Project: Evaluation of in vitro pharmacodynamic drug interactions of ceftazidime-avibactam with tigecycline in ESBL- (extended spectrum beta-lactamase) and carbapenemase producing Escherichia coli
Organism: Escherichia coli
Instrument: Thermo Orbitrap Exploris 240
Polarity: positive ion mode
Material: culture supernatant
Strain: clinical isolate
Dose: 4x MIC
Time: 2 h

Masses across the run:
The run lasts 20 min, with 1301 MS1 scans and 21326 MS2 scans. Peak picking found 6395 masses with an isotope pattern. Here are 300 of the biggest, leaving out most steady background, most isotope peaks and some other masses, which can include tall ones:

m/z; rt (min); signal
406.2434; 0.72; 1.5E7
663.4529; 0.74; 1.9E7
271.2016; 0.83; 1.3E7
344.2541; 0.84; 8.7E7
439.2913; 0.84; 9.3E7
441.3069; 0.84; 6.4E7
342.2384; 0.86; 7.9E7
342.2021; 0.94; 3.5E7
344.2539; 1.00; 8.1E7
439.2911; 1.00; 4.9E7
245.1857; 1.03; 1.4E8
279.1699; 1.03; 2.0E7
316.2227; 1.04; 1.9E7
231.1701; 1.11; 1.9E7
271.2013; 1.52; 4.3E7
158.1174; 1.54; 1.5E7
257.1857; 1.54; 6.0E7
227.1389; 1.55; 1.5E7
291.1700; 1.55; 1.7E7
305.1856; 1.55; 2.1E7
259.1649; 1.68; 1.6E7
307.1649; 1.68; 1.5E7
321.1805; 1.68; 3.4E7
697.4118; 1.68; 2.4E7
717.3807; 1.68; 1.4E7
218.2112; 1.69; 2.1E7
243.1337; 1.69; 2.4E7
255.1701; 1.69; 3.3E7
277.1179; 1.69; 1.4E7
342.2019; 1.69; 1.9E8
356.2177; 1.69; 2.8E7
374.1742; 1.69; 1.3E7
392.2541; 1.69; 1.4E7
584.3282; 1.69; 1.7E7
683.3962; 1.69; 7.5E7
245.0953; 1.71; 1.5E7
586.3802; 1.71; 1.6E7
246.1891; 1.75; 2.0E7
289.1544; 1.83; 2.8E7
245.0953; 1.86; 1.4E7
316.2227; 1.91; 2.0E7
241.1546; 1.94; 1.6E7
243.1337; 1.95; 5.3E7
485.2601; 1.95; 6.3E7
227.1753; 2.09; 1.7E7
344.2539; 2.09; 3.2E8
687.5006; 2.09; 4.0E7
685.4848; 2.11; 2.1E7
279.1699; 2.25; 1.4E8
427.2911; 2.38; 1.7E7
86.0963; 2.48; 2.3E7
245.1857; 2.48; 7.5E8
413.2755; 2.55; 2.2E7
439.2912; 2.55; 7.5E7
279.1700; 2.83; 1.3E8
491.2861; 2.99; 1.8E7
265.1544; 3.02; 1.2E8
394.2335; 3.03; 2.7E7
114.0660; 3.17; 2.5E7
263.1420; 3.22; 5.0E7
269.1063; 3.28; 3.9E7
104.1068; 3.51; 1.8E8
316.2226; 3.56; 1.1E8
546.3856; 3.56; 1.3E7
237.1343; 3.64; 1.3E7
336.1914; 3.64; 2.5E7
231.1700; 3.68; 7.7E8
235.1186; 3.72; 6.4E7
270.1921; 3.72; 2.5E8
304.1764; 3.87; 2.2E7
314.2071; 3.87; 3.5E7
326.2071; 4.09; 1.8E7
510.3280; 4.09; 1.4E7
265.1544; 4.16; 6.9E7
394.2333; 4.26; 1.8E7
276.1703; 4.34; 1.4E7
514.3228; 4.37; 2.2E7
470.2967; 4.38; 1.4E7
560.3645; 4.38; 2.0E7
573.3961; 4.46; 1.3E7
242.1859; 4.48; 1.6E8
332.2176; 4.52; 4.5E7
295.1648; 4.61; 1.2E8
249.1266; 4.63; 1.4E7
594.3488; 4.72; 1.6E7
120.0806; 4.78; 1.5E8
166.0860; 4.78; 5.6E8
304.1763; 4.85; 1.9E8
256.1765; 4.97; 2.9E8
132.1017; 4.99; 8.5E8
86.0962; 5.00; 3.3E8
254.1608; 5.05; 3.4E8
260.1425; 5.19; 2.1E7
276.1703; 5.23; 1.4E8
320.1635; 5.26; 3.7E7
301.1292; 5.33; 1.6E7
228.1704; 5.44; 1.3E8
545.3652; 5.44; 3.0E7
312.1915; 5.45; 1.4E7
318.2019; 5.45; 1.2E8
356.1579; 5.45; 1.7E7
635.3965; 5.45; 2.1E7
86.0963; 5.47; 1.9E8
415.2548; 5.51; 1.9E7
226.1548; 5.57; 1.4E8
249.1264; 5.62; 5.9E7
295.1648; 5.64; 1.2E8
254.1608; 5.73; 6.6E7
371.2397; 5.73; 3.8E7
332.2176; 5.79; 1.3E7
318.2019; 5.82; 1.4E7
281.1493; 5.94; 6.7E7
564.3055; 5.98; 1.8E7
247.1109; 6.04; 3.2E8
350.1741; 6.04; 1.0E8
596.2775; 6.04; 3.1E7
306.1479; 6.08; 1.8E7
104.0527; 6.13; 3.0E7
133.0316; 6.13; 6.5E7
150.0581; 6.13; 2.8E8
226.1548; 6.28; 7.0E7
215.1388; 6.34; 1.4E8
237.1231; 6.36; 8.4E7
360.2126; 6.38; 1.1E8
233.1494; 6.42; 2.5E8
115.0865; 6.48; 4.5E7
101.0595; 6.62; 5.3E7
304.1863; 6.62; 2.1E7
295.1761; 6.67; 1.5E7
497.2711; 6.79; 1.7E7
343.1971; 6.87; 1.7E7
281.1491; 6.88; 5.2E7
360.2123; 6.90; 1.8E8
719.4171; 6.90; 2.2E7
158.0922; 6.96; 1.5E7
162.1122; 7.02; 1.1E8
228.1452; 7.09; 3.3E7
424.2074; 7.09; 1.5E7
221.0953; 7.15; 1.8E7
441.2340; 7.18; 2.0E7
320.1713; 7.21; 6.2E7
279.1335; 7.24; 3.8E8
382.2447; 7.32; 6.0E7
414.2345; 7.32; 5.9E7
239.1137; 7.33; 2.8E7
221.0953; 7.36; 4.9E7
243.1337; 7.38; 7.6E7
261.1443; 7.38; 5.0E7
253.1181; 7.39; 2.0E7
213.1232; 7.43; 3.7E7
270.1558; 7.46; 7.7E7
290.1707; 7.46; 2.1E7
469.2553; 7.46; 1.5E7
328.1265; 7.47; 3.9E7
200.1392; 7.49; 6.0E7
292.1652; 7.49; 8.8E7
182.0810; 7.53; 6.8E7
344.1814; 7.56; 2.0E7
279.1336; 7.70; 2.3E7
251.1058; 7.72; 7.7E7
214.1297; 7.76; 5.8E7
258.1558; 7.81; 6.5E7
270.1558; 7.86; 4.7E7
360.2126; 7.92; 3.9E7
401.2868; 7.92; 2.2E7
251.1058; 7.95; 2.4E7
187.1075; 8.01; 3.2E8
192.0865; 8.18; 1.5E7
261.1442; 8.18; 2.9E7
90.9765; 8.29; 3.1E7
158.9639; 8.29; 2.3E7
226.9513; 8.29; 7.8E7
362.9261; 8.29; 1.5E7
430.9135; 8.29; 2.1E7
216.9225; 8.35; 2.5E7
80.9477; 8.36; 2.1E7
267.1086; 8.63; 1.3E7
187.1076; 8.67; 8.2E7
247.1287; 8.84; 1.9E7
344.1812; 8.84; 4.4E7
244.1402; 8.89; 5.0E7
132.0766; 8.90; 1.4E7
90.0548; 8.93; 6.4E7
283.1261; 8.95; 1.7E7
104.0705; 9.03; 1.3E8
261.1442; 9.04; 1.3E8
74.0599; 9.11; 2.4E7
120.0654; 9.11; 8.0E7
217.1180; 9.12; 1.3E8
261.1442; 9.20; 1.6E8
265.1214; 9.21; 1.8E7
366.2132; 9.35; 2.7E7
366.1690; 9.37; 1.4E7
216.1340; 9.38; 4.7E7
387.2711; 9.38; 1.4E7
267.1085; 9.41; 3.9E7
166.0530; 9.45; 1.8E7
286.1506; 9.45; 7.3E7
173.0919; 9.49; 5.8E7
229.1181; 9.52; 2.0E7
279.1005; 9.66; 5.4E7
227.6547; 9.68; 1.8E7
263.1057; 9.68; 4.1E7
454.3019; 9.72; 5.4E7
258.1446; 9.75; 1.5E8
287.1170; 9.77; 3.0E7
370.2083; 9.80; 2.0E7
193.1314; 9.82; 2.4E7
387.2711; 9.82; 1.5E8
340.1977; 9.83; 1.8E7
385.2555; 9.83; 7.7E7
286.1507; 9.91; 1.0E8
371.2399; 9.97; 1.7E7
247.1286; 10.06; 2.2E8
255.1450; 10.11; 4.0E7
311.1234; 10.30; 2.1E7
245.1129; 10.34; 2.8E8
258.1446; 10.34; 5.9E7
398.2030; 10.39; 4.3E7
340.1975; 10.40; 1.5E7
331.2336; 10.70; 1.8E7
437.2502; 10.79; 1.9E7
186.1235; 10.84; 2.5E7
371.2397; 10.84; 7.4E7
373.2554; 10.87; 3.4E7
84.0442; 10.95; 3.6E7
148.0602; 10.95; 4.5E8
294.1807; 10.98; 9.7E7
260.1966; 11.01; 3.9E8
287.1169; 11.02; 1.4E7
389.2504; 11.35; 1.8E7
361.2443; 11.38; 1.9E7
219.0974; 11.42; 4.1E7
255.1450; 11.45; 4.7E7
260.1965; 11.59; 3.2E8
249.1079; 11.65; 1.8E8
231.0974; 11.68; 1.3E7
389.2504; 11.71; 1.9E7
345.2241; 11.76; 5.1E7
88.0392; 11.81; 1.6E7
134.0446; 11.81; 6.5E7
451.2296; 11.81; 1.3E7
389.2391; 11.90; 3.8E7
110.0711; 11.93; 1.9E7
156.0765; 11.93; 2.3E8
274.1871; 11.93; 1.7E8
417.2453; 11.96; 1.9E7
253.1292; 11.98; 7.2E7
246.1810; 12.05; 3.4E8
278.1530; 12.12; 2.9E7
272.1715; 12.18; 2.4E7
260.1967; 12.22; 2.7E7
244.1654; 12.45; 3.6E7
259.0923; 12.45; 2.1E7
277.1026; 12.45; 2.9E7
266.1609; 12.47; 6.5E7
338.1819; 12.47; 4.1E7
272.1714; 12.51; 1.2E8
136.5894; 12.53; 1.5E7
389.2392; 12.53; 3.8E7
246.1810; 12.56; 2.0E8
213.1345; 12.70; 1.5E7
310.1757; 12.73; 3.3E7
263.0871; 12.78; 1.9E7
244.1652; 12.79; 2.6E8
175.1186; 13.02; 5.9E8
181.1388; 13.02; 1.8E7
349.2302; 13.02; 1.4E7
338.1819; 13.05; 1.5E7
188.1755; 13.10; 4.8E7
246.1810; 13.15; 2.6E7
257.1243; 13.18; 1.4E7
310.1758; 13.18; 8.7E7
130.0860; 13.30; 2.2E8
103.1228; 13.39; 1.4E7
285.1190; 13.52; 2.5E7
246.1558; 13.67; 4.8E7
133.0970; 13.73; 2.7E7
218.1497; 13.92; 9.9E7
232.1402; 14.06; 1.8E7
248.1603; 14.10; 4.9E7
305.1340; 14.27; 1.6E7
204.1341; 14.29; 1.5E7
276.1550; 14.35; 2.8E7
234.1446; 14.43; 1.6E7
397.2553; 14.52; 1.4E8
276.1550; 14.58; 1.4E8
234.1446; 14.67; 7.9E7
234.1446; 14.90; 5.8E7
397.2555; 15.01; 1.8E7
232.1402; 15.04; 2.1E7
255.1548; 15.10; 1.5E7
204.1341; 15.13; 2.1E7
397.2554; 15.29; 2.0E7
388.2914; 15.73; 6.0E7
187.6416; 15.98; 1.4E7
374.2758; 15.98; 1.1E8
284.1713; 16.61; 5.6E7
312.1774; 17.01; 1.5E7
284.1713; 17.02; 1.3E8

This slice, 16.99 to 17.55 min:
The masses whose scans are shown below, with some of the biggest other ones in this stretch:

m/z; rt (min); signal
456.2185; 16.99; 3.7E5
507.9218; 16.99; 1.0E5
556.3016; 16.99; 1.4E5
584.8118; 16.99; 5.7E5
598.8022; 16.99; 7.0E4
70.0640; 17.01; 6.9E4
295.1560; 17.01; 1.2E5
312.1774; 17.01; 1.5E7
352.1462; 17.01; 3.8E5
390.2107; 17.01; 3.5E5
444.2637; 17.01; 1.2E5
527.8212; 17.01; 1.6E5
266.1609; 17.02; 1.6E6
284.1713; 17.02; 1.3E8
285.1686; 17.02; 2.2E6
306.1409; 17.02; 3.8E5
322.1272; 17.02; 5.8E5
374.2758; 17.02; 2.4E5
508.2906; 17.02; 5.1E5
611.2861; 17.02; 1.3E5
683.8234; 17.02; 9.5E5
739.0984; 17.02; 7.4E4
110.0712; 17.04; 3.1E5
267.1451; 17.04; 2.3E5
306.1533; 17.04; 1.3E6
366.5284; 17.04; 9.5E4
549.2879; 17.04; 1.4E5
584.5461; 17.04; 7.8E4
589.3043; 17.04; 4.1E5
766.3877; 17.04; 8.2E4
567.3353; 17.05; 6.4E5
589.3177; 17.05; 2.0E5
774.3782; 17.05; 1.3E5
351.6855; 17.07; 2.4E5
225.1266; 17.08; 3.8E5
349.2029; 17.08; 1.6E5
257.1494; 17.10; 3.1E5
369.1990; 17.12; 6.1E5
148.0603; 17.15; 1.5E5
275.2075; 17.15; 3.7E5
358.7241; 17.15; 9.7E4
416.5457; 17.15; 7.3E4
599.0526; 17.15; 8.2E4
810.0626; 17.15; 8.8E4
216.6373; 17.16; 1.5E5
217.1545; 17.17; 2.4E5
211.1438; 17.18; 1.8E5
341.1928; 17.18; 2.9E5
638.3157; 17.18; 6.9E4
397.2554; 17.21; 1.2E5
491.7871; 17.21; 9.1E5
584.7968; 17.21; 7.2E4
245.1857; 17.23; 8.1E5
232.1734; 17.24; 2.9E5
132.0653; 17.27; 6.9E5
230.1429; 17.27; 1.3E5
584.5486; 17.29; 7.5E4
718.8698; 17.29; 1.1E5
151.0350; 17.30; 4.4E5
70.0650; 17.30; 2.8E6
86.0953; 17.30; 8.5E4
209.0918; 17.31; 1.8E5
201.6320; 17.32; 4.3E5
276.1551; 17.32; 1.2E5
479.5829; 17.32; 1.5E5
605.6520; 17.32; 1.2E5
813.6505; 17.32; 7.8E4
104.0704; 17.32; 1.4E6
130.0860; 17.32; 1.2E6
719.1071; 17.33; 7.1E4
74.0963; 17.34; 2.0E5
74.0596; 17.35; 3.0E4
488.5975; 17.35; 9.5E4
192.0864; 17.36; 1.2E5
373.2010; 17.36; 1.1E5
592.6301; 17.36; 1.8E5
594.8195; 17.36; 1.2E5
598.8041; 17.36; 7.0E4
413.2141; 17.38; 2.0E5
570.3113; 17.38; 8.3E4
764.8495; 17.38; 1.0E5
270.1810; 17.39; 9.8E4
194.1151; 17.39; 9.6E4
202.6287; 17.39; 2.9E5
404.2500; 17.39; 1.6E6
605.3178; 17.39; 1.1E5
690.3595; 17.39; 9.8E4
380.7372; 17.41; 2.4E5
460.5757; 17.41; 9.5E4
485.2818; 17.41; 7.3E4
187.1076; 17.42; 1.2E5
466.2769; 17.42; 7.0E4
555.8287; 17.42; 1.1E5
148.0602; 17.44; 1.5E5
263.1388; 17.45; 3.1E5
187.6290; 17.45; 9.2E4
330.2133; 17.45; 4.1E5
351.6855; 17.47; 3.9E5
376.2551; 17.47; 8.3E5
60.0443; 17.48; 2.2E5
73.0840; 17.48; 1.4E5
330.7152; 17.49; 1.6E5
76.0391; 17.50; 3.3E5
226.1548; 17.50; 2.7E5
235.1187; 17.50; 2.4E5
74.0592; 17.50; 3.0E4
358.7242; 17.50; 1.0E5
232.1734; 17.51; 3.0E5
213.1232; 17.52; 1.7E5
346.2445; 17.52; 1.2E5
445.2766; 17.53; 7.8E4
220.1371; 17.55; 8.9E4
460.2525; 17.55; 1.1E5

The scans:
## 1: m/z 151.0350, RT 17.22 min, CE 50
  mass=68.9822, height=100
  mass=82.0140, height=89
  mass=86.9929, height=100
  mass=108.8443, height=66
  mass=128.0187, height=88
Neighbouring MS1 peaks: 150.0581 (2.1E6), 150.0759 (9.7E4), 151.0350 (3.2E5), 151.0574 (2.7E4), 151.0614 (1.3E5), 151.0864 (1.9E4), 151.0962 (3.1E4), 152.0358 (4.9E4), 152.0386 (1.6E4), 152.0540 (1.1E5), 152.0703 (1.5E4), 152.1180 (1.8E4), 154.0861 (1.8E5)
Likely magnesium adduct ion: MgC5H7N2O2+. Estimated probability 0.78.

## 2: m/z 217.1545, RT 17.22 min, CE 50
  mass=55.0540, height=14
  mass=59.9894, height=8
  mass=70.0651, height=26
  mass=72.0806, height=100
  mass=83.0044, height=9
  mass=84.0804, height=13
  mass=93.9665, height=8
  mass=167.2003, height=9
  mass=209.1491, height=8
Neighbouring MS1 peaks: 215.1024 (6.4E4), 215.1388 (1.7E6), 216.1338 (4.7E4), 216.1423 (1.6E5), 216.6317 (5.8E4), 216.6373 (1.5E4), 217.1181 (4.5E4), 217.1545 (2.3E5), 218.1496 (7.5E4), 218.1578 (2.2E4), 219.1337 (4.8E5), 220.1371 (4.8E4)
Likely formula C10H20N2O3 ([M+H]+, ion C10H21N2O3+). Estimated probability 0.85.
Annotated peaks: m/z 55.0540 C4H7+ loss of C6H14N2O3; m/z 70.0651 C4H8N+ loss of C6H13NO3; m/z 72.0806 C4H10N+ loss of C6H11NO3; m/z 84.0804 C5H10N+ loss of C5H11NO3
Candidates for C10H20N2O3 [M+H]+, with the chance of each: Valylvaline, CC(C)C(N)C(=O)NC(C(=O)O)C(C)C (0.12); other (0.88)

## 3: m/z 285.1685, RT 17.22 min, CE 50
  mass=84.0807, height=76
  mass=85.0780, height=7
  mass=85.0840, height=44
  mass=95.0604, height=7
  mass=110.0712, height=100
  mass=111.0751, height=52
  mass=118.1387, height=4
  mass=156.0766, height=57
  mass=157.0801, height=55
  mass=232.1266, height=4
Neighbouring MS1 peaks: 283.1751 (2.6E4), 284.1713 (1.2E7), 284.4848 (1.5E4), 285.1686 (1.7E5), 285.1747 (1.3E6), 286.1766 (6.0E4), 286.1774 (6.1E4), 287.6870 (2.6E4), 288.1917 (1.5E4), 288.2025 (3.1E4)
Small ions: 156.0766 C6H10N3O2+, 110.0712 C5H8N3+, 95.0604 C5H7N2+, 84.0807 C5H10N+. Often a marker: 110.0712 (histidine immonium), 84.0807 (lysine or pipecolate immonium); isomers are possible. Formula: undetermined. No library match. The spectrum may be mixed.

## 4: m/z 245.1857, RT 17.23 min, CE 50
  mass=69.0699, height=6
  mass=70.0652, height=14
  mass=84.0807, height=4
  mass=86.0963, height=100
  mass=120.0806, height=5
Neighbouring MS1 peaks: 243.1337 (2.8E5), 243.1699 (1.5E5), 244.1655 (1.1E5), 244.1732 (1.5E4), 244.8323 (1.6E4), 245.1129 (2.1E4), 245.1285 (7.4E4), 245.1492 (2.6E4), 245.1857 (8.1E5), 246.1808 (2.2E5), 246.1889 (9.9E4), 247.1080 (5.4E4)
Tentatively H-Leu-Ile-OH, CCC(C)C(NC(=O)C(N)CC(C)C)C(=O)O or a related isomer (C12H24N2O3, [M+H]+). Estimated probability 0.58. Class: Carboxylic acids and derivatives.
Annotated peaks: m/z 69.0699 C5H9+ loss of C7H16N2O3; m/z 70.0652 C4H8N+ loss of C8H17NO3; m/z 84.0807 C5H10N+ loss of C7H15NO3; m/z 86.0963 C5H12N+ loss of C7H13NO3; m/z 120.0806 C8H10N+

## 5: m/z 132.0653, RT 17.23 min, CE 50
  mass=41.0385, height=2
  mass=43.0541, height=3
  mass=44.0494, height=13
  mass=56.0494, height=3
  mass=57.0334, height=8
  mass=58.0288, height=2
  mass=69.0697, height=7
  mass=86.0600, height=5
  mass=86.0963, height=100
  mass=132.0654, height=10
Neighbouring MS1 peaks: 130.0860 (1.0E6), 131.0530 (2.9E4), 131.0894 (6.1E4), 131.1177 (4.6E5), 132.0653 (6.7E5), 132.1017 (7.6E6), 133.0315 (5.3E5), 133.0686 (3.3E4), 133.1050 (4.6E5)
Ion formula C5H10NO3+; adduct and structure open. Some main peaks are unassigned, so the spectrum may be mixed. The spectrum may be mixed.

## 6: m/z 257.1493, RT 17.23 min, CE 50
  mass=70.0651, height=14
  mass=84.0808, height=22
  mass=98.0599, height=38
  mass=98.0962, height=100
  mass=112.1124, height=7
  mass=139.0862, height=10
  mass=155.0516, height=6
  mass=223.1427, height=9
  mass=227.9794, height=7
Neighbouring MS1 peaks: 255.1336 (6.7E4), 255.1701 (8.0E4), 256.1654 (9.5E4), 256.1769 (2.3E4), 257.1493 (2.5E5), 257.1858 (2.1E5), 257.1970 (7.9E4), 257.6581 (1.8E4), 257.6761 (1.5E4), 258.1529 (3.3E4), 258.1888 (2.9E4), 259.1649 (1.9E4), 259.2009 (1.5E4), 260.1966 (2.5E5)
Likely formula C12H20N2O4 ([M+H]+, ion C12H21N2O4+). Estimated probability 0.74. Class: Carboxylic acids and derivatives. The spectrum may be mixed.
Annotated peaks: m/z 70.0651 C4H8N+ loss of C8H13NO4; m/z 84.0808 C5H10N+ loss of C7H11NO4; m/z 98.0599 C5H8NO+ loss of C7H13NO3; m/z 98.0962 C6H12N+ loss of C6H9NO4; m/z 112.1124 C7H14N+ loss of C5H7NO4; m/z 139.0862 C7H11N2O+ loss of C5H10O3
Candidates for C12H20N2O4 [M+H]+, with the chance of each: CCC(C)C(NC(=O)CN1CCCC1=O)C(=O)O (0.10); CC(C)CC(NC(=O)C1CCCN1C=O)C(=O)O (in silico) (0.06); CCC(C)C(NC(=O)C1CCCN1C=O)C(=O)O (in silico) (0.05); CC(C)CC(NC(=O)CN1CCCC1=O)C(=O)O (0.03); other (0.76)

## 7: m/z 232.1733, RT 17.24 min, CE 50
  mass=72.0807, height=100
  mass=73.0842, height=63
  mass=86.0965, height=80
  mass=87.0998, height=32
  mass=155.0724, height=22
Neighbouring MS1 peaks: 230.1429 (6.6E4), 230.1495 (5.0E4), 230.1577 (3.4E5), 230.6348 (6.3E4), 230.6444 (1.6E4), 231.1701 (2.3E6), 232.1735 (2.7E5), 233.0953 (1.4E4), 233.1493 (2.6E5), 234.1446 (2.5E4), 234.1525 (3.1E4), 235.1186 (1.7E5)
Tentatively ValylIsoleucine, CCC(C)C(NC(=O)C(N)C(C)C)C(=O)O or a related isomer (C11H22N2O3, [M+H]+). Estimated probability 0.51. Class: Carboxylic acids and derivatives. What was isolated is the M+1 isotope of that ion.

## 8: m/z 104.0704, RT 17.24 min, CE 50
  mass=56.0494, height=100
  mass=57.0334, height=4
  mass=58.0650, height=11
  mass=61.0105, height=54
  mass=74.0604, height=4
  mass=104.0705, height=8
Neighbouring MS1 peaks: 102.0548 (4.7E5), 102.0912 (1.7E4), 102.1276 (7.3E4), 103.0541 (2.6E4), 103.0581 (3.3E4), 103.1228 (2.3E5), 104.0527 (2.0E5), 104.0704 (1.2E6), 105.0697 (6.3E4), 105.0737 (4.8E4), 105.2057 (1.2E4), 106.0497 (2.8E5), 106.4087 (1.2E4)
Likely formula C4H9NO2 ([M+H]+, ion C4H10NO2+). Estimated probability 0.86.
Annotated peaks: m/z 56.0494 C3H6N+ loss of CH4O2; m/z 57.0334 C3H5O+ loss of CH5NO; m/z 58.0650 C3H8N+ loss of CH2O2; m/z 74.0604 C3H8NO+ loss of CH2O; m/z 104.0705 C4H10NO2+ (precursor)
Candidates for C4H9NO2 [M+H]+, with the chance of each: (3-aminooxetan-3-yl)methanol, NC1(CO)COC1 (0.11); other (0.89)

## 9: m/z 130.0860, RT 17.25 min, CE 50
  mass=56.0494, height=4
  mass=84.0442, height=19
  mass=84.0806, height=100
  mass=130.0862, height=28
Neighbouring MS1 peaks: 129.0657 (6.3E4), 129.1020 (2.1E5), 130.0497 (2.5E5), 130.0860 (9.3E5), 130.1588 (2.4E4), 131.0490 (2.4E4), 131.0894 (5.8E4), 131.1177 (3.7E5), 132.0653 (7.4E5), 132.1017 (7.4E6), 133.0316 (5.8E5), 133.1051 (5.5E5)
[M+H]+ of C6H11NO2; best candidate, uncertain: Pipecolic acid, O=C(O)C1CCCCN1. Estimated probability 0.70. Class: Carboxylic acids and derivatives.
Annotated peaks: m/z 84.0442 C4H6NO+ loss of C2H6O; m/z 84.0806 C5H10N+ loss of CH2O2; m/z 130.0862 C6H12NO2+ (precursor)
Candidates for C6H11NO2 [M+H]+, with the chance of each: Pipecolic acid, O=C(O)C1CCCCN1 (0.70); other (0.30)

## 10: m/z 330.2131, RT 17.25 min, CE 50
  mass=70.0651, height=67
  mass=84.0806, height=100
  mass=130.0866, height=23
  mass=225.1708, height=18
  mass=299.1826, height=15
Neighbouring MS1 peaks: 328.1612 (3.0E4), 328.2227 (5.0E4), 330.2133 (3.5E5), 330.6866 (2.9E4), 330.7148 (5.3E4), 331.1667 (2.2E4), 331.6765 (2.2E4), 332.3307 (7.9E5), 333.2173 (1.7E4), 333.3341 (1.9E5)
Tentative composition C14H28N5O4+. Estimated probability 0.63.
Annotated peaks: m/z 70.0651 C4H8N+; m/z 84.0806 C5H10N+; m/z 130.0866 C6H12NO2+; m/z 225.1708 C11H21N4O+ loss of C3H7NO3

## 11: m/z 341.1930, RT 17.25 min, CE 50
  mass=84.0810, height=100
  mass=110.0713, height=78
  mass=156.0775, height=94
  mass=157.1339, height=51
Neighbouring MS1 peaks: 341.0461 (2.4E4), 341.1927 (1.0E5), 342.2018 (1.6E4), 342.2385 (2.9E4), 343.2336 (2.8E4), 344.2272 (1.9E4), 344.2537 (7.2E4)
Likely formula C14H24N6O4 ([M+H]+, ion C14H25N6O4+). This scan alone may not settle the call. Estimated probability 0.93.
Annotated peaks: m/z 84.0810 C5H10N+; m/z 110.0713 C5H8N3+; m/z 156.0775 C6H10N3O2+ loss of C8H15N3O2; m/z 157.1339 C8H17N2O+ loss of C6H8N4O3

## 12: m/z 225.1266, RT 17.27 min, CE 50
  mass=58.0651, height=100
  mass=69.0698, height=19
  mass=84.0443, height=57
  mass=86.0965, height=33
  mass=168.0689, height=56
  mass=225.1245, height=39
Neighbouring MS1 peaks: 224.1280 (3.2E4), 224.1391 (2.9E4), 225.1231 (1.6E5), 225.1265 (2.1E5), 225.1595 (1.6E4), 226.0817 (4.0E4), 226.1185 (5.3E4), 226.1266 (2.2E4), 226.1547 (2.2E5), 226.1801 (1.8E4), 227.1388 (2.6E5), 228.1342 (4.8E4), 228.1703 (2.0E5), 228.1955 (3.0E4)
Tentative composition C8H21N2O3S+. Estimated probability 0.60.
Annotated peaks: m/z 58.0651 C3H8N+ loss of C5H13NO3S; m/z 69.0698 C5H9+; m/z 84.0443 C4H6NO+; m/z 86.0965 C5H12N+ loss of C3H9NO3S; m/z 168.0689 C5H14NO3S+ loss of C3H7N; m/z 225.1245 C8H21N2O3S+ (precursor)
Candidates for C8H21N2O3S [M]+, with the chance of each: 3-aminopropyl-dimethyl-(3-sulfopropyl)azanium, C[N+](C)(CCCN)CCCS(=O)(=O)O (0.24); other (0.76)

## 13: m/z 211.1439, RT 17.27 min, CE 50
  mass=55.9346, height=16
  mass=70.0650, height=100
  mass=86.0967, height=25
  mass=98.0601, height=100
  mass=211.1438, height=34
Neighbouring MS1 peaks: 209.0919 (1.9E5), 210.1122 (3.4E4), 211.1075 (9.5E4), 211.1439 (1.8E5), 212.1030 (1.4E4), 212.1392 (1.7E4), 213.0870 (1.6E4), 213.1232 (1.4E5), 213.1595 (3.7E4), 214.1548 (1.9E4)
Likely formula C11H18N2O2 ([M+H]+, ion C11H19N2O2+). Estimated probability 0.89. Class: Carboxylic acids and derivatives.
Annotated peaks: m/z 70.0650 C4H8N+ loss of C7H11NO2; m/z 86.0967 C5H12N+ loss of C6H7NO2; m/z 98.0601 C5H8NO+ loss of C6H11NO; m/z 211.1438 C11H19N2O2+ (precursor)

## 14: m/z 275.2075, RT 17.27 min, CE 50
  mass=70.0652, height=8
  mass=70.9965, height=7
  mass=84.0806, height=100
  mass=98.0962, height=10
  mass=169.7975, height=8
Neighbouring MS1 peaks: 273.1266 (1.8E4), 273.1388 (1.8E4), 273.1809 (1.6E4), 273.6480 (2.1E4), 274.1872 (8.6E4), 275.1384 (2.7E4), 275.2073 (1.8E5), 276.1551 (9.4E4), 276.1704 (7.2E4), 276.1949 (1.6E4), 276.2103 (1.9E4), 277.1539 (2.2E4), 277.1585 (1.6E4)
Likely formula C12H26N4O3 ([M+H]+, ion C12H27N4O3+). Estimated probability 0.80. Class: Carboxylic acids and derivatives.
Annotated peaks: m/z 70.0652 C4H8N+; m/z 84.0806 C5H10N+ loss of C7H17N3O3; m/z 98.0962 C6H12N+ loss of C6H15N3O3

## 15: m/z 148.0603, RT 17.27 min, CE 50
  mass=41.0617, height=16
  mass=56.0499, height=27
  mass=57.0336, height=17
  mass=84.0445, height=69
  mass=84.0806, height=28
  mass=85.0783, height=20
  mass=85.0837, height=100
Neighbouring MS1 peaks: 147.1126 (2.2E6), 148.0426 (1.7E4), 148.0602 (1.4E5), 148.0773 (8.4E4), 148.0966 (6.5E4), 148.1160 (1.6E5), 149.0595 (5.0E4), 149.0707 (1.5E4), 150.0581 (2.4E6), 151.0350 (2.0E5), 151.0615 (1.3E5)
Ion formula C5H10NO4+; adduct and structure open. The spectrum may be mixed.

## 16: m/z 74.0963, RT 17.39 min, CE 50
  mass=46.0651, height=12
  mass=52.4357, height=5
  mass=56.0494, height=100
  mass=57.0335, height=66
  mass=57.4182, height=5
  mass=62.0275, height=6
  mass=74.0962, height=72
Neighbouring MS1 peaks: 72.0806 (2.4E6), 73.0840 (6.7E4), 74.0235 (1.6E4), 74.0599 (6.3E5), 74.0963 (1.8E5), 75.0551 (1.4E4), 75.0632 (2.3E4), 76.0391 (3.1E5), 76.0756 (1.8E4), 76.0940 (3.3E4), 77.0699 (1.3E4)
Tentative composition C4H12N+. The spectrum may be mixed.

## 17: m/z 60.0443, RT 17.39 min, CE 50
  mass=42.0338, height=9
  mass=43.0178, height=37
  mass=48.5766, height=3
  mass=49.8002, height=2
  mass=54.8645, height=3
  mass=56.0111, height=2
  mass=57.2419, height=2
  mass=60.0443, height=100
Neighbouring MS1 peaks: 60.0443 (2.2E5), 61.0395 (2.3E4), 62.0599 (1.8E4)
Likely formula C2H5NO ([M+H]+, ion C2H6NO+). Estimated probability 0.83.
Annotated peaks: m/z 42.0338 C2H4N+ loss of H2O; m/z 43.0178 C2H3O+ loss of NH3; m/z 60.0443 C2H6NO+ (precursor)
Candidates for C2H5NO [M+H]+, with the chance of each: N-Methylformamide, CNC=O (0.18); Aminoacetaldehyde, NCC=O (0.05); Acetamide, CC(N)=O (0.04); other (0.73)

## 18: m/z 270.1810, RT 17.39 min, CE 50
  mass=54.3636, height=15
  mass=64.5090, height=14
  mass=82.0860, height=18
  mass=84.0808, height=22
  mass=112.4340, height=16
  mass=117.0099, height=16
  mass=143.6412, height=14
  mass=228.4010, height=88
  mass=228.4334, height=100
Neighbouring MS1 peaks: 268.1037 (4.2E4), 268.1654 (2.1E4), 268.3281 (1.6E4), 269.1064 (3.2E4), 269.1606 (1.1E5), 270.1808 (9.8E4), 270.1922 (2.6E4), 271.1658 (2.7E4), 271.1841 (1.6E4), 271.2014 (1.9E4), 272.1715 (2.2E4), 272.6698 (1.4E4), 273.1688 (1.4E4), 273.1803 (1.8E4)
Ion formula C13H24N3O3+; adduct and structure open. This scan alone may not settle the call. Some main peaks are unassigned, so the spectrum may be mixed.

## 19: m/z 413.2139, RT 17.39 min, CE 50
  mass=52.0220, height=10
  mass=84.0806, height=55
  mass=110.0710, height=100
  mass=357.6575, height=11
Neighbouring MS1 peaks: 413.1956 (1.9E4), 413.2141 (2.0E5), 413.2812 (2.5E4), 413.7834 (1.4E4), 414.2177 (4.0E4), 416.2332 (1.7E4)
Likely formula C17H28N6O6 ([M+H]+, ion C17H29N6O6+). Estimated probability 0.71.
Annotated peaks: m/z 84.0806 C5H10N+; m/z 110.0710 C5H8N3+
Candidates for C17H28N6O6 [M+H]+, with the chance of each: histidylglutamyllysine, NCCCCC(NC(=O)C(CCC(=O)O)NC(=O)C(N)Cc1cnc[nH]1)C(=O)O (0.08); NCCCCC(NC(=O)C(Cc1cnc[nH]1)NC(=O)CCC(N)C(=O)O)C(=O)O (in silico) (0.07); NCCCCC(NC(=O)C(N)Cc1cnc[nH]1)C(=O)NC(CCC(=O)O)C(=O)O (0.05); NCCCCC(NC(=O)C(Cc1cnc[nH]1)NC(=O)C(N)CCC(=O)O)C(=O)O (0.03); other (0.77)

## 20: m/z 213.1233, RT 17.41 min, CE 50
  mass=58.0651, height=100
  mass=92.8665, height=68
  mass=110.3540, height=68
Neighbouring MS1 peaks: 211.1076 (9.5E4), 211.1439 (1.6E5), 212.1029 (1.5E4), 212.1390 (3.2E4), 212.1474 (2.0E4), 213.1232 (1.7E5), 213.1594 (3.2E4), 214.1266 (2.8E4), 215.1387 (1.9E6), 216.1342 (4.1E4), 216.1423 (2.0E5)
Ion formula C10H17N2O3+; adduct and structure open. This scan alone may not settle the call. Some main peaks are unassigned, so the spectrum may be mixed.

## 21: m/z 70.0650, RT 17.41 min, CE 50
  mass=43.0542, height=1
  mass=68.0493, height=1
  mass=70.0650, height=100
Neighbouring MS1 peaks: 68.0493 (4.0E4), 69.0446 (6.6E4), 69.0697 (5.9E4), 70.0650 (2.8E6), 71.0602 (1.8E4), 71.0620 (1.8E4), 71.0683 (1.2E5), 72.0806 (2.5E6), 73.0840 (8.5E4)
Ion formula C4H8N+; adduct and structure open. Estimated probability 0.99.
Annotated peaks: m/z 43.0542 C3H7+ loss of HCN; m/z 70.0650 C4H8N+ (precursor)

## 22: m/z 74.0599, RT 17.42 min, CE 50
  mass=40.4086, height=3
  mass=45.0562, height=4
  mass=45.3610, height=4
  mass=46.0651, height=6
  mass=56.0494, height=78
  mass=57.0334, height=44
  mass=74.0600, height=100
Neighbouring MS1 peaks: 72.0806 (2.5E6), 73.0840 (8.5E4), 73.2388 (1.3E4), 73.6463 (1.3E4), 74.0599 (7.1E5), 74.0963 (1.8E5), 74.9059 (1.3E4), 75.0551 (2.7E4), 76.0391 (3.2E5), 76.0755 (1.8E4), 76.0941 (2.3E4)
Likely formula C3H7NO ([M+H]+, ion C3H8NO+). Estimated probability 0.89.
Annotated peaks: m/z 46.0651 C2H8N+ loss of CO; m/z 56.0494 C3H6N+ loss of H2O; m/z 57.0334 C3H5O+ loss of NH3; m/z 74.0600 C3H8NO+ (precursor)
Candidates for C3H7NO [M+H]+, with the chance of each: Aminoacetone, CC(=O)CN (0.39); Propanamide, CCC(N)=O (0.09); 2-aminoprop-2-en-1-ol, C=C(N)CO (0.03); other (0.49)

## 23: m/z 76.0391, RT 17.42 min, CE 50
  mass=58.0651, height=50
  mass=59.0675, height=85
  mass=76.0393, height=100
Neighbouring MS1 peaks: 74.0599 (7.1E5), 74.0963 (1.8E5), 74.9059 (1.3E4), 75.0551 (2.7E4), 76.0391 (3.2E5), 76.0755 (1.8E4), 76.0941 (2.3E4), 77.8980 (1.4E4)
Tentative composition C2H6NO2+.

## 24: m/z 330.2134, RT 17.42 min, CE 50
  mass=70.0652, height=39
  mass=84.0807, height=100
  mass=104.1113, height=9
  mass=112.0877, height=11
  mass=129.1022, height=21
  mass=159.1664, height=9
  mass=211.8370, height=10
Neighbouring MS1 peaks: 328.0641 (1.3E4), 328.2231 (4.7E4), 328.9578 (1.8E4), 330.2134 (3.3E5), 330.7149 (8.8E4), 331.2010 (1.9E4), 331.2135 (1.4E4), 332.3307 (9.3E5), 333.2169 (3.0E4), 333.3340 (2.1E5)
Likely formula C14H27N5O4 ([M+H]+, ion C14H28N5O4+). Estimated probability 0.77.
Annotated peaks: m/z 70.0652 C4H8N+; m/z 84.0807 C5H10N+; m/z 112.0877 C5H10N3+; m/z 129.1022 C6H13N2O+

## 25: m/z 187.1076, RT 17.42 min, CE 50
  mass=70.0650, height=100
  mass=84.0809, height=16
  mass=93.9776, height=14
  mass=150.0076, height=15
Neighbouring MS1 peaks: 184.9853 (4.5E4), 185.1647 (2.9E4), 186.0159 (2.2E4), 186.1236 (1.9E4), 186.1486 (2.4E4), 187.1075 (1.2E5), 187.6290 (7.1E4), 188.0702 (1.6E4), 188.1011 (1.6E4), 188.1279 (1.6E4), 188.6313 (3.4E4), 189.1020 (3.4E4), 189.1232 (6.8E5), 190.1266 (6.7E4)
Likely formula C8H14N2O3 ([M+H]+, ion C8H15N2O3+). Estimated probability 0.85. Class: Carboxylic acids and derivatives.
Annotated peaks: m/z 70.0650 C4H8N+ loss of C4H7NO3; m/z 84.0809 C5H10N+ loss of C3H5NO3
Candidates for C8H14N2O3 [M+H]+, with the chance of each: Alanyl-proline, CC(N)C(=O)N1CCCC1C(=O)O (0.35); Methyl prolylglycinate, COC(=O)CNC(=O)C1CCCN1 (0.04); other (0.61)

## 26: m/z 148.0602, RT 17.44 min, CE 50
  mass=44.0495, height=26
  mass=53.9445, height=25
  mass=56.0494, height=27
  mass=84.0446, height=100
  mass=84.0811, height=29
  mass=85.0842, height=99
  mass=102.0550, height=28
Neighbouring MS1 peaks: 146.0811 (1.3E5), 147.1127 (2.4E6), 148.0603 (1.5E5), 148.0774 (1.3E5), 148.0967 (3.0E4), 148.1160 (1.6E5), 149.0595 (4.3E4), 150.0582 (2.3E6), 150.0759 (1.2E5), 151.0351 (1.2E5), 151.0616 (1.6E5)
[M+H]+ of C5H9NO4, probably glutamic acid, NC(CCC(=O)O)C(=O)O. Estimated probability 0.88. Class: Carboxylic acids and derivatives. The spectrum may be mixed.
Annotated peaks: m/z 44.0495 C2H6N+ loss of C3H4O4; m/z 56.0494 C3H6N+ loss of C2H4O4; m/z 84.0446 C4H6NO+ loss of CH2O2 + H2O; m/z 102.0550 C4H8NO2+ loss of CH2O2
Candidates for C5H9NO4 [M+H]+, with the chance of each: glutamic acid, NC(CCC(=O)O)C(=O)O (0.88); other (0.12)

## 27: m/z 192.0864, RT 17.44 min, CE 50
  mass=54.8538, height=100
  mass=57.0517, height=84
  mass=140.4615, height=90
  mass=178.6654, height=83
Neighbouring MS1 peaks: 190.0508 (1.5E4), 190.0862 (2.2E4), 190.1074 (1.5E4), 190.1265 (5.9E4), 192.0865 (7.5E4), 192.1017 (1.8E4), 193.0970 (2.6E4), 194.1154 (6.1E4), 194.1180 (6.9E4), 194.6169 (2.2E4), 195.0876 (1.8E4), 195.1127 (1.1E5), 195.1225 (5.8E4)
Ion formula C7H14NO5+; adduct and structure open. This scan alone may not settle the call. Some main peaks are unassigned, so the spectrum may be mixed.

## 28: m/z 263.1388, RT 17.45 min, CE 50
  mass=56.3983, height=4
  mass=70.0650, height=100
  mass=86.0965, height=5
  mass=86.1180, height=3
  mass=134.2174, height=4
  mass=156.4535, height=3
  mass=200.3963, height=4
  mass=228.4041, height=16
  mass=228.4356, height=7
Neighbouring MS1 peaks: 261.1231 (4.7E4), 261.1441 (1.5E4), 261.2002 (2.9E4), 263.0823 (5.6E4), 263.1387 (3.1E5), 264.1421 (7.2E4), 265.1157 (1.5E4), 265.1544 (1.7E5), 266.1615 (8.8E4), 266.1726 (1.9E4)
Tentative composition C14H19N2O3+. Estimated probability 0.69.
Annotated peaks: m/z 70.0650 C4H8N+ loss of C10H11NO3; m/z 86.0965 C5H12N+ loss of C9H7NO3
Candidates for C14H18N2O3 [M+H]+, with the chance of each: Prolylyphenylalanine, O=C(O)C(Cc1ccccc1)NC(=O)C1CCCN1 (0.27); other (0.73)

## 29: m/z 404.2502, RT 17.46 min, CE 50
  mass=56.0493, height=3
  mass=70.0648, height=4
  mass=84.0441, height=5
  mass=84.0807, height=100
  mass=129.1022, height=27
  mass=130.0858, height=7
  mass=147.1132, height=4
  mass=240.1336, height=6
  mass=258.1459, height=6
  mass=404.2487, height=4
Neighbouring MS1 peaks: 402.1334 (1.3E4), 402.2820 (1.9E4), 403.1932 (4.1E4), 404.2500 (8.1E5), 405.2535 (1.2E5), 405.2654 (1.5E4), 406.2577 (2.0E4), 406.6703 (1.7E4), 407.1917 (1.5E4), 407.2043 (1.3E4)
Tentatively lysylglutamyllysine, NCCCCC(N)C(=O)NC(CCC(=O)O)C(=O)NC(CCCCN)C(=O)O or a related isomer (C17H33N5O6, [M+H]+). Estimated probability 0.66. Class: Polypeptides.
Annotated peaks: m/z 84.0441 C4H6NO+; m/z 84.0807 C5H10N+; m/z 129.1022 C6H13N2O+; m/z 130.0858 C6H12NO2+; m/z 147.1132 C6H15N2O2+; m/z 240.1336 C11H18N3O3+ loss of C6H16N2O3; m/z 404.2487 C17H34N5O6+ (precursor)

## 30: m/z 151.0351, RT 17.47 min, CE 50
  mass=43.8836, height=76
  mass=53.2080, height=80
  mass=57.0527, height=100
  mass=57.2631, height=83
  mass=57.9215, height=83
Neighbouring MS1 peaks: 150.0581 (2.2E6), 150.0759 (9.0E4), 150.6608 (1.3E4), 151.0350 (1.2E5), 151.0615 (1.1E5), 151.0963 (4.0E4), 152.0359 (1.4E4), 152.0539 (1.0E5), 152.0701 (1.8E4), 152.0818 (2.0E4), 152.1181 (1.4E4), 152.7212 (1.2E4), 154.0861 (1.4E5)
Likely magnesium adduct ion: MgC5H7N2O2+. This scan alone may not settle the call. Estimated probability 0.79. The spectrum may be mixed.

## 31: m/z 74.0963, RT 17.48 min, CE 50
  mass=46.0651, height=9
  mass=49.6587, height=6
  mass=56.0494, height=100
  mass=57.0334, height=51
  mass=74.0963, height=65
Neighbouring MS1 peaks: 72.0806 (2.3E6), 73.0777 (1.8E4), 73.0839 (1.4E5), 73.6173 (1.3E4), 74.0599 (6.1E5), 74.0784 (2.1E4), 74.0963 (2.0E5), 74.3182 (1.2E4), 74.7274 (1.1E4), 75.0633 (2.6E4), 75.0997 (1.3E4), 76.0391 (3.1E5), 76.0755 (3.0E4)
Tentative composition C4H12N+. The spectrum may be mixed.

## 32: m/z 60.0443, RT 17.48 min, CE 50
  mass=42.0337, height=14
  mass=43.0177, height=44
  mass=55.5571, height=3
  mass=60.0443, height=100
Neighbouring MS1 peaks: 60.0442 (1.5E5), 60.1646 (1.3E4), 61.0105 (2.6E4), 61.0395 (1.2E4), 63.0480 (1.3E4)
[M+H]+ of C2H5NO, probably Acetamide, CC(N)=O. Estimated probability 0.81. Class: Carboximidic acids and derivatives.
Annotated peaks: m/z 42.0337 C2H4N+ loss of H2O; m/z 43.0177 C2H3O+ loss of NH3; m/z 60.0443 C2H6NO+ (precursor)
Candidates for C2H5NO [M+H]+, with the chance of each: Acetamide, CC(N)=O (0.81); other (0.19)

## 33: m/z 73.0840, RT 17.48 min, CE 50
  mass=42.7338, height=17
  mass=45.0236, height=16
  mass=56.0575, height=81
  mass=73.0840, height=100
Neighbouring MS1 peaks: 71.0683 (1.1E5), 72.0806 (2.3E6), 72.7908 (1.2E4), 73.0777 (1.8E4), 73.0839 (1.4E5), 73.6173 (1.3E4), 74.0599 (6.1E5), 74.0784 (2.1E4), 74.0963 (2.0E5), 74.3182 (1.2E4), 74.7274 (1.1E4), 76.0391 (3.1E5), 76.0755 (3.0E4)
Ion formula C4H10N+; adduct and structure open. What was isolated is the M+1 isotope of that ion.

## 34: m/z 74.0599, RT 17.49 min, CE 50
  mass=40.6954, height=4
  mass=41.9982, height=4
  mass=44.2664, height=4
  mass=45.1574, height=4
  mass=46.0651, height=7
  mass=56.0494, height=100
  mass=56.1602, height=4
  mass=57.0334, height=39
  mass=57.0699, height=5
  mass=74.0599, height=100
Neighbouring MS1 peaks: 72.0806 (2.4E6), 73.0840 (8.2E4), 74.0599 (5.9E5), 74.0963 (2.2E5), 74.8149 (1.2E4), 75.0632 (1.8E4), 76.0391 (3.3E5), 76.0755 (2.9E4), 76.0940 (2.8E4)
Likely formula C3H7NO ([M+H]+, ion C3H8NO+). Estimated probability 0.89.
Annotated peaks: m/z 46.0651 C2H8N+ loss of CO; m/z 56.0494 C3H6N+ loss of H2O; m/z 57.0334 C3H5O+ loss of NH3; m/z 74.0599 C3H8NO+ (precursor)
Candidates for C3H7NO [M+H]+, with the chance of each: Aminoacetone, CC(=O)CN (0.39); Propanamide, CCC(N)=O (0.09); 2-aminoprop-2-en-1-ol, C=C(N)CO (0.03); other (0.49)

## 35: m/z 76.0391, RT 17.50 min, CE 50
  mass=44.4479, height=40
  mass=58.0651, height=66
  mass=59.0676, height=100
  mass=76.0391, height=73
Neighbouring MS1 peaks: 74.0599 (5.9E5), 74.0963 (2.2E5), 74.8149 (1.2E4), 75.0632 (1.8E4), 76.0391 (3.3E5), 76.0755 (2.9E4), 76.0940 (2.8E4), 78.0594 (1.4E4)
Tentative composition C2H6NO2+. Some main peaks are unassigned, so the spectrum may be mixed.

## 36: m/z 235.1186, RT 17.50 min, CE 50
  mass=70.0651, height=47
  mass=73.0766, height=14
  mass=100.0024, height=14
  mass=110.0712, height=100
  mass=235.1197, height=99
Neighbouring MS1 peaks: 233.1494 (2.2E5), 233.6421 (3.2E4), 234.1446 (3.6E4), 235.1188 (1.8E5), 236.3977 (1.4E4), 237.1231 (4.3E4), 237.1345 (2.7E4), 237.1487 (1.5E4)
[M+H]+ of C11H14N4O2, probably Cyclo(his-pro), O=C1C(Cc2cnc[nH]2)N=C(O)C2CCCN12. Estimated probability 0.90. Class: Carboxylic acids and derivatives.
Annotated peaks: m/z 70.0651 C4H8N+ pyrrolinium (proline/pyrrolidine immonium); m/z 73.0766 C3H9N2+ loss of C8H6N2O2; m/z 110.0712 C5H8N3+ histidine immonium; m/z 235.1197 C11H15N4O2+ (precursor)
Candidates for C11H14N4O2 [M+H]+, with the chance of each: Cyclo(his-pro), O=C1C(Cc2cnc[nH]2)N=C(O)C2CCCN12 (0.90); other (0.10)

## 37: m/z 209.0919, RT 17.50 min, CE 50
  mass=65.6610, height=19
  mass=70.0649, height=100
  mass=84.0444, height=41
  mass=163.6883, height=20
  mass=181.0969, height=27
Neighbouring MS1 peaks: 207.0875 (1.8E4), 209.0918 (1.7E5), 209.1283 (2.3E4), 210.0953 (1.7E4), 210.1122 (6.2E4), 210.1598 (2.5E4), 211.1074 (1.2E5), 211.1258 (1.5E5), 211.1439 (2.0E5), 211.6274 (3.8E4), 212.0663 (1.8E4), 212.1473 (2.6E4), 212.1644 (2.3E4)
Ion formula C10H13N2O3+; adduct and structure open. Estimated probability 1.00. Class: Carboxylic acids and derivatives.
Annotated peaks: m/z 70.0649 C4H8N+ loss of C6H5NO3; m/z 84.0444 C4H6NO+ loss of C6H7NO2; m/z 181.0969 C9H13N2O2+ loss of CO
Candidates, with the chance of each: 1,7-diazatricyclo[7.3.0.03,7]dodecane-2,6,8-trione, O=C1C2CCC(=O)N2C(=O)C2CCCN12 as [M+H]+ (0.21); Cyclo(Pro-Glu), O=C(O)CCC1NC(=O)C2CCCN2C1=O as [M+H-H2O]+ (0.10); PyroGlu-Pro, O=C1CCC(C(=O)N2CCCC2C(=O)O)N1 as [M+H-H2O]+ (0.06); other (0.63)

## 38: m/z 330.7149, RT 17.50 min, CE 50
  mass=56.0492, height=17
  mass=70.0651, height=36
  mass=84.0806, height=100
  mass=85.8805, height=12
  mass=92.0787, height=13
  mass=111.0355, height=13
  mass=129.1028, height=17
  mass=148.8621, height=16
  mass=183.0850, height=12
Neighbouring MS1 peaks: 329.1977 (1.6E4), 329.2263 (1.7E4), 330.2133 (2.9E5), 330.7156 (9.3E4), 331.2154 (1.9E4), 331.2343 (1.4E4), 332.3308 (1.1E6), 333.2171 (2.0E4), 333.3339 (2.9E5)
Small ions: 84.0806 C5H10N+, 70.0651 C4H8N+, 56.0492 C3H6N+. Often a marker: 84.0806 (lysine or pipecolate immonium), 70.0651 (proline immonium); isomers are possible. Formula: undetermined. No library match.

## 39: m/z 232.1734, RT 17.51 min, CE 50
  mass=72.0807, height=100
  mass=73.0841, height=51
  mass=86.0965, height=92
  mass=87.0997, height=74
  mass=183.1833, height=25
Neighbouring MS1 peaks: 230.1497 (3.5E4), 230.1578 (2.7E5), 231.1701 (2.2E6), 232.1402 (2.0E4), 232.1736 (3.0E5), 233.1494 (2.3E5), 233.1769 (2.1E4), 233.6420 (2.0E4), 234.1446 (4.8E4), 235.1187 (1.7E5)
Tentatively ValylIsoleucine, CCC(C)C(NC(=O)C(N)C(C)C)C(=O)O or a related isomer (C11H22N2O3, [M+H]+). What was isolated is the M+1 isotope of that ion. Estimated probability 0.51.

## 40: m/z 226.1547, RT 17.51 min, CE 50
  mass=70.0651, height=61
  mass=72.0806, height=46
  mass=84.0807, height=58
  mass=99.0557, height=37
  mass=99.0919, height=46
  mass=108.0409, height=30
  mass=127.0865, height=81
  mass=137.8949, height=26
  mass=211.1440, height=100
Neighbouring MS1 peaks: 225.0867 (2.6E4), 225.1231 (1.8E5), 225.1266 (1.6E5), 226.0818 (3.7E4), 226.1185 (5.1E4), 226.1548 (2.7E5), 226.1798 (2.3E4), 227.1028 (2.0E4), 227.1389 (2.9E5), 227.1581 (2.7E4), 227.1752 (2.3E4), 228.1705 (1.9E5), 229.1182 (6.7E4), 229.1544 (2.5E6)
Ion formula C11H20N3O2+; adduct and structure open. Estimated probability 0.94.
Annotated peaks: m/z 70.0651 C4H8N+ loss of C7H12N2O2; m/z 72.0806 C4H10N+ loss of C7H10N2O2; m/z 84.0807 C5H10N+ loss of C6H10N2O2; m/z 99.0557 C4H7N2O+ loss of C7H13NO; m/z 99.0919 C5H11N2+ loss of C6H9NO2; m/z 127.0865 C6H11N2O+ loss of C5H9NO

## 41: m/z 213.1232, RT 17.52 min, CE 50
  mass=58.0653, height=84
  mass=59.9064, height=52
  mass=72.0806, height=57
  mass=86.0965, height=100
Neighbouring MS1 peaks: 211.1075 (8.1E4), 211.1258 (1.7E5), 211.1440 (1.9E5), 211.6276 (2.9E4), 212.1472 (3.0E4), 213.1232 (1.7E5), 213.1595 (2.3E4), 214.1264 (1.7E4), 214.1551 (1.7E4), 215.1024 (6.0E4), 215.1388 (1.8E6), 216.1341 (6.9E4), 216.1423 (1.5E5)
Likely formula C10H16N2O3 ([M+H]+, ion C10H17N2O3+). Estimated probability 0.72.
Annotated peaks: m/z 58.0653 C3H8N+ loss of C7H9NO3; m/z 72.0806 C4H10N+ loss of C6H7NO3; m/z 86.0965 C5H12N+ loss of C5H5NO3

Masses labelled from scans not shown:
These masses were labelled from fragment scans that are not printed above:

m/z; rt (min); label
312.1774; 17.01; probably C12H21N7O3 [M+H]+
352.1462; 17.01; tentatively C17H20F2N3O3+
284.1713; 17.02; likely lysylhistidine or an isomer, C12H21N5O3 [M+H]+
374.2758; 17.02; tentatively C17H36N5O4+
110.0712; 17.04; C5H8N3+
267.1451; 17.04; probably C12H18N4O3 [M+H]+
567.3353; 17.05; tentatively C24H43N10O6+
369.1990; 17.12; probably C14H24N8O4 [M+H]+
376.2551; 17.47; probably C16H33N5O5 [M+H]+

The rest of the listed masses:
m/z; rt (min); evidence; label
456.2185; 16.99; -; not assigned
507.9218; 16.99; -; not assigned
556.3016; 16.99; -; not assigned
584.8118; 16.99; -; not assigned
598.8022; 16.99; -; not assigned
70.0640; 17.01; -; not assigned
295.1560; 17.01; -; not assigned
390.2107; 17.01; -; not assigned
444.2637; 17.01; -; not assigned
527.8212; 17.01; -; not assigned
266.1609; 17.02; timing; probably [M+H-H2O]+ of the molecule that gives 284.1713 (likely lysylhistidine or an isomer)
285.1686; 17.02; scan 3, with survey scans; probably an isotope peak of 284.1713
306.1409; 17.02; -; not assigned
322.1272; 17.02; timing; probably [M+K]+ of the molecule that gives 284.1713 (likely lysylhistidine or an isomer)
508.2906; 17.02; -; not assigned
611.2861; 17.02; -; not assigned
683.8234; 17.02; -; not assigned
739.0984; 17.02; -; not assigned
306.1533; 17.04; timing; probably [M+Na]+ of the molecule that gives 284.1713 (likely lysylhistidine or an isomer)
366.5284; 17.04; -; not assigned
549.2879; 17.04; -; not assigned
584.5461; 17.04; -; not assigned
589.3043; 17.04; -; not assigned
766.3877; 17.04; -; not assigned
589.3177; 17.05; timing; probably [2M+Na]+ of the molecule that gives 284.1713 (likely lysylhistidine or an isomer)
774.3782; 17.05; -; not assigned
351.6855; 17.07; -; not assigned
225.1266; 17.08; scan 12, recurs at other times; tentatively C8H21N2O3S+ (perhaps background, or a peak's tail)
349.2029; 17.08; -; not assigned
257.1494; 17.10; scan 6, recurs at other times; probably C12H20N2O4 [M+H]+ (the spectrum may be mixed) (perhaps background, or a peak's tail)
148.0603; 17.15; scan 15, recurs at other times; probably C5H10NO4+ (the spectrum may be mixed) (perhaps background, or a peak's tail)
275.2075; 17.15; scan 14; probably C12H26N4O3 [M+H]+
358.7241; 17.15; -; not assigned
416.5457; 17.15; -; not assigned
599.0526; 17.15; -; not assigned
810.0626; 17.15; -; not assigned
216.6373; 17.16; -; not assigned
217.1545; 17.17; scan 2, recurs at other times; probably C10H20N2O3 [M+H]+ (perhaps background, or a peak's tail)
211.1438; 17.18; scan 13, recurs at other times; probably C11H18N2O2 [M+H]+ (perhaps background, or a peak's tail)
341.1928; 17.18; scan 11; probably C14H24N6O4 [M+H]+
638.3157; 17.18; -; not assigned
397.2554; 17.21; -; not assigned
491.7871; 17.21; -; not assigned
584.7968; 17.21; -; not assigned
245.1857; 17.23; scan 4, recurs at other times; tentatively H-Leu-Ile-OH or an isomer, C12H24N2O3 [M+H]+ (perhaps background, or a peak's tail)
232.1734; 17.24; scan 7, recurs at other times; perhaps an isotope peak of C11H23N2O3+ (perhaps background, or a peak's tail)
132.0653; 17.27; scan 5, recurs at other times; probably C5H10NO3+ (the spectrum may be mixed) (perhaps background, or a peak's tail)
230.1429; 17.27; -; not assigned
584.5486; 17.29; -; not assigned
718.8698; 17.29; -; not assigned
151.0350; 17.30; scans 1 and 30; probably a magnesium adduct ion
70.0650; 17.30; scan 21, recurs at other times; C4H8N+ (perhaps background, or a peak's tail)
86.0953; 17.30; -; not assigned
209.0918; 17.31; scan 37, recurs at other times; C10H13N2O3+ (perhaps background, or a peak's tail)
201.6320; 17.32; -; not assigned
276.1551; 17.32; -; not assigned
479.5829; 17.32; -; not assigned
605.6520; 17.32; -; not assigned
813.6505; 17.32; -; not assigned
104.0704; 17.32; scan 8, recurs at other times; probably C4H9NO2 [M+H]+ (perhaps background, or a peak's tail)
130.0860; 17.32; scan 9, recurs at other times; tentatively Pipecolic acid, C6H11NO2 [M+H]+ (perhaps background, or a peak's tail)
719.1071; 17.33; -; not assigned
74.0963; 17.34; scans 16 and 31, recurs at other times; tentatively C4H12N+ (the spectrum may be mixed) (perhaps background, or a peak's tail)
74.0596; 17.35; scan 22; probably C3H7NO [M+H]+
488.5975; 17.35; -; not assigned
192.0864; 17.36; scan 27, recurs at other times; probably C7H14NO5+ (the spectrum may be mixed) (perhaps background, or a peak's tail)
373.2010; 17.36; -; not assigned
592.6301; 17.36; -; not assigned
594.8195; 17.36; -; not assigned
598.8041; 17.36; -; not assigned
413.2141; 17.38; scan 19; probably C17H28N6O6 [M+H]+
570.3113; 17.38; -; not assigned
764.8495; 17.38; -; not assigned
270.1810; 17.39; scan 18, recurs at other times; probably C13H24N3O3+ (the spectrum may be mixed) (perhaps background, or a peak's tail)
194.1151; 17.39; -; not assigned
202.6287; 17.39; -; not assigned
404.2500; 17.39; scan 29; tentatively lysylglutamyllysine or an isomer, C17H33N5O6 [M+H]+
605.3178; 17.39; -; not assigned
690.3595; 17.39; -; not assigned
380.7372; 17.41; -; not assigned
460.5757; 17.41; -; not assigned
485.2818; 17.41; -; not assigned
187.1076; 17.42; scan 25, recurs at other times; probably C8H14N2O3 [M+H]+ (perhaps background, or a peak's tail)
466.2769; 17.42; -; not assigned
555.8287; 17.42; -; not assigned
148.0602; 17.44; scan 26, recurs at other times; likely glutamic acid, C5H9NO4 [M+H]+ (the spectrum may be mixed) (perhaps background, or a peak's tail)
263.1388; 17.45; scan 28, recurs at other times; tentatively C14H19N2O3+ (perhaps background, or a peak's tail)
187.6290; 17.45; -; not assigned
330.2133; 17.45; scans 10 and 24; probably C14H27N5O4 [M+H]+
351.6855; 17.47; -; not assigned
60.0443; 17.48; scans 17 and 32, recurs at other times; likely Acetamide, C2H5NO [M+H]+ (perhaps background, or a peak's tail)
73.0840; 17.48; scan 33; perhaps an isotope peak of C4H10N+
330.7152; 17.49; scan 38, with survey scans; probably an isotope peak of 330.2133
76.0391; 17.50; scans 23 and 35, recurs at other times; tentatively C2H6NO2+ (perhaps background, or a peak's tail)
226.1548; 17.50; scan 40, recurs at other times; C11H20N3O2+ (perhaps background, or a peak's tail)
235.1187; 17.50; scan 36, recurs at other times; likely Cyclo(his-pro), C11H14N4O2 [M+H]+ (perhaps background, or a peak's tail)
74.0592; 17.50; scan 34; probably C3H7NO [M+H]+
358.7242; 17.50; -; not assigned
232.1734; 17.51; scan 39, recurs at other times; perhaps an isotope peak of C11H23N2O3+ (perhaps background, or a peak's tail)
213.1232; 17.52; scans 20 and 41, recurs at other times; probably C10H16N2O3 [M+H]+ (perhaps background, or a peak's tail)
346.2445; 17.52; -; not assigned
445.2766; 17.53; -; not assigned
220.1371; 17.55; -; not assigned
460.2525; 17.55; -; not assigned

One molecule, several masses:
- At 17.02 min, 5 masses probably come from one molecule, likely lysylhistidine or an isomer (C12H21N5O3): 284.1713 [M+H]+, 306.1533 [M+Na]+, 322.1272 [M+K]+, 266.1609 [M+H-H2O]+ and 589.3177 [2M+Na]+.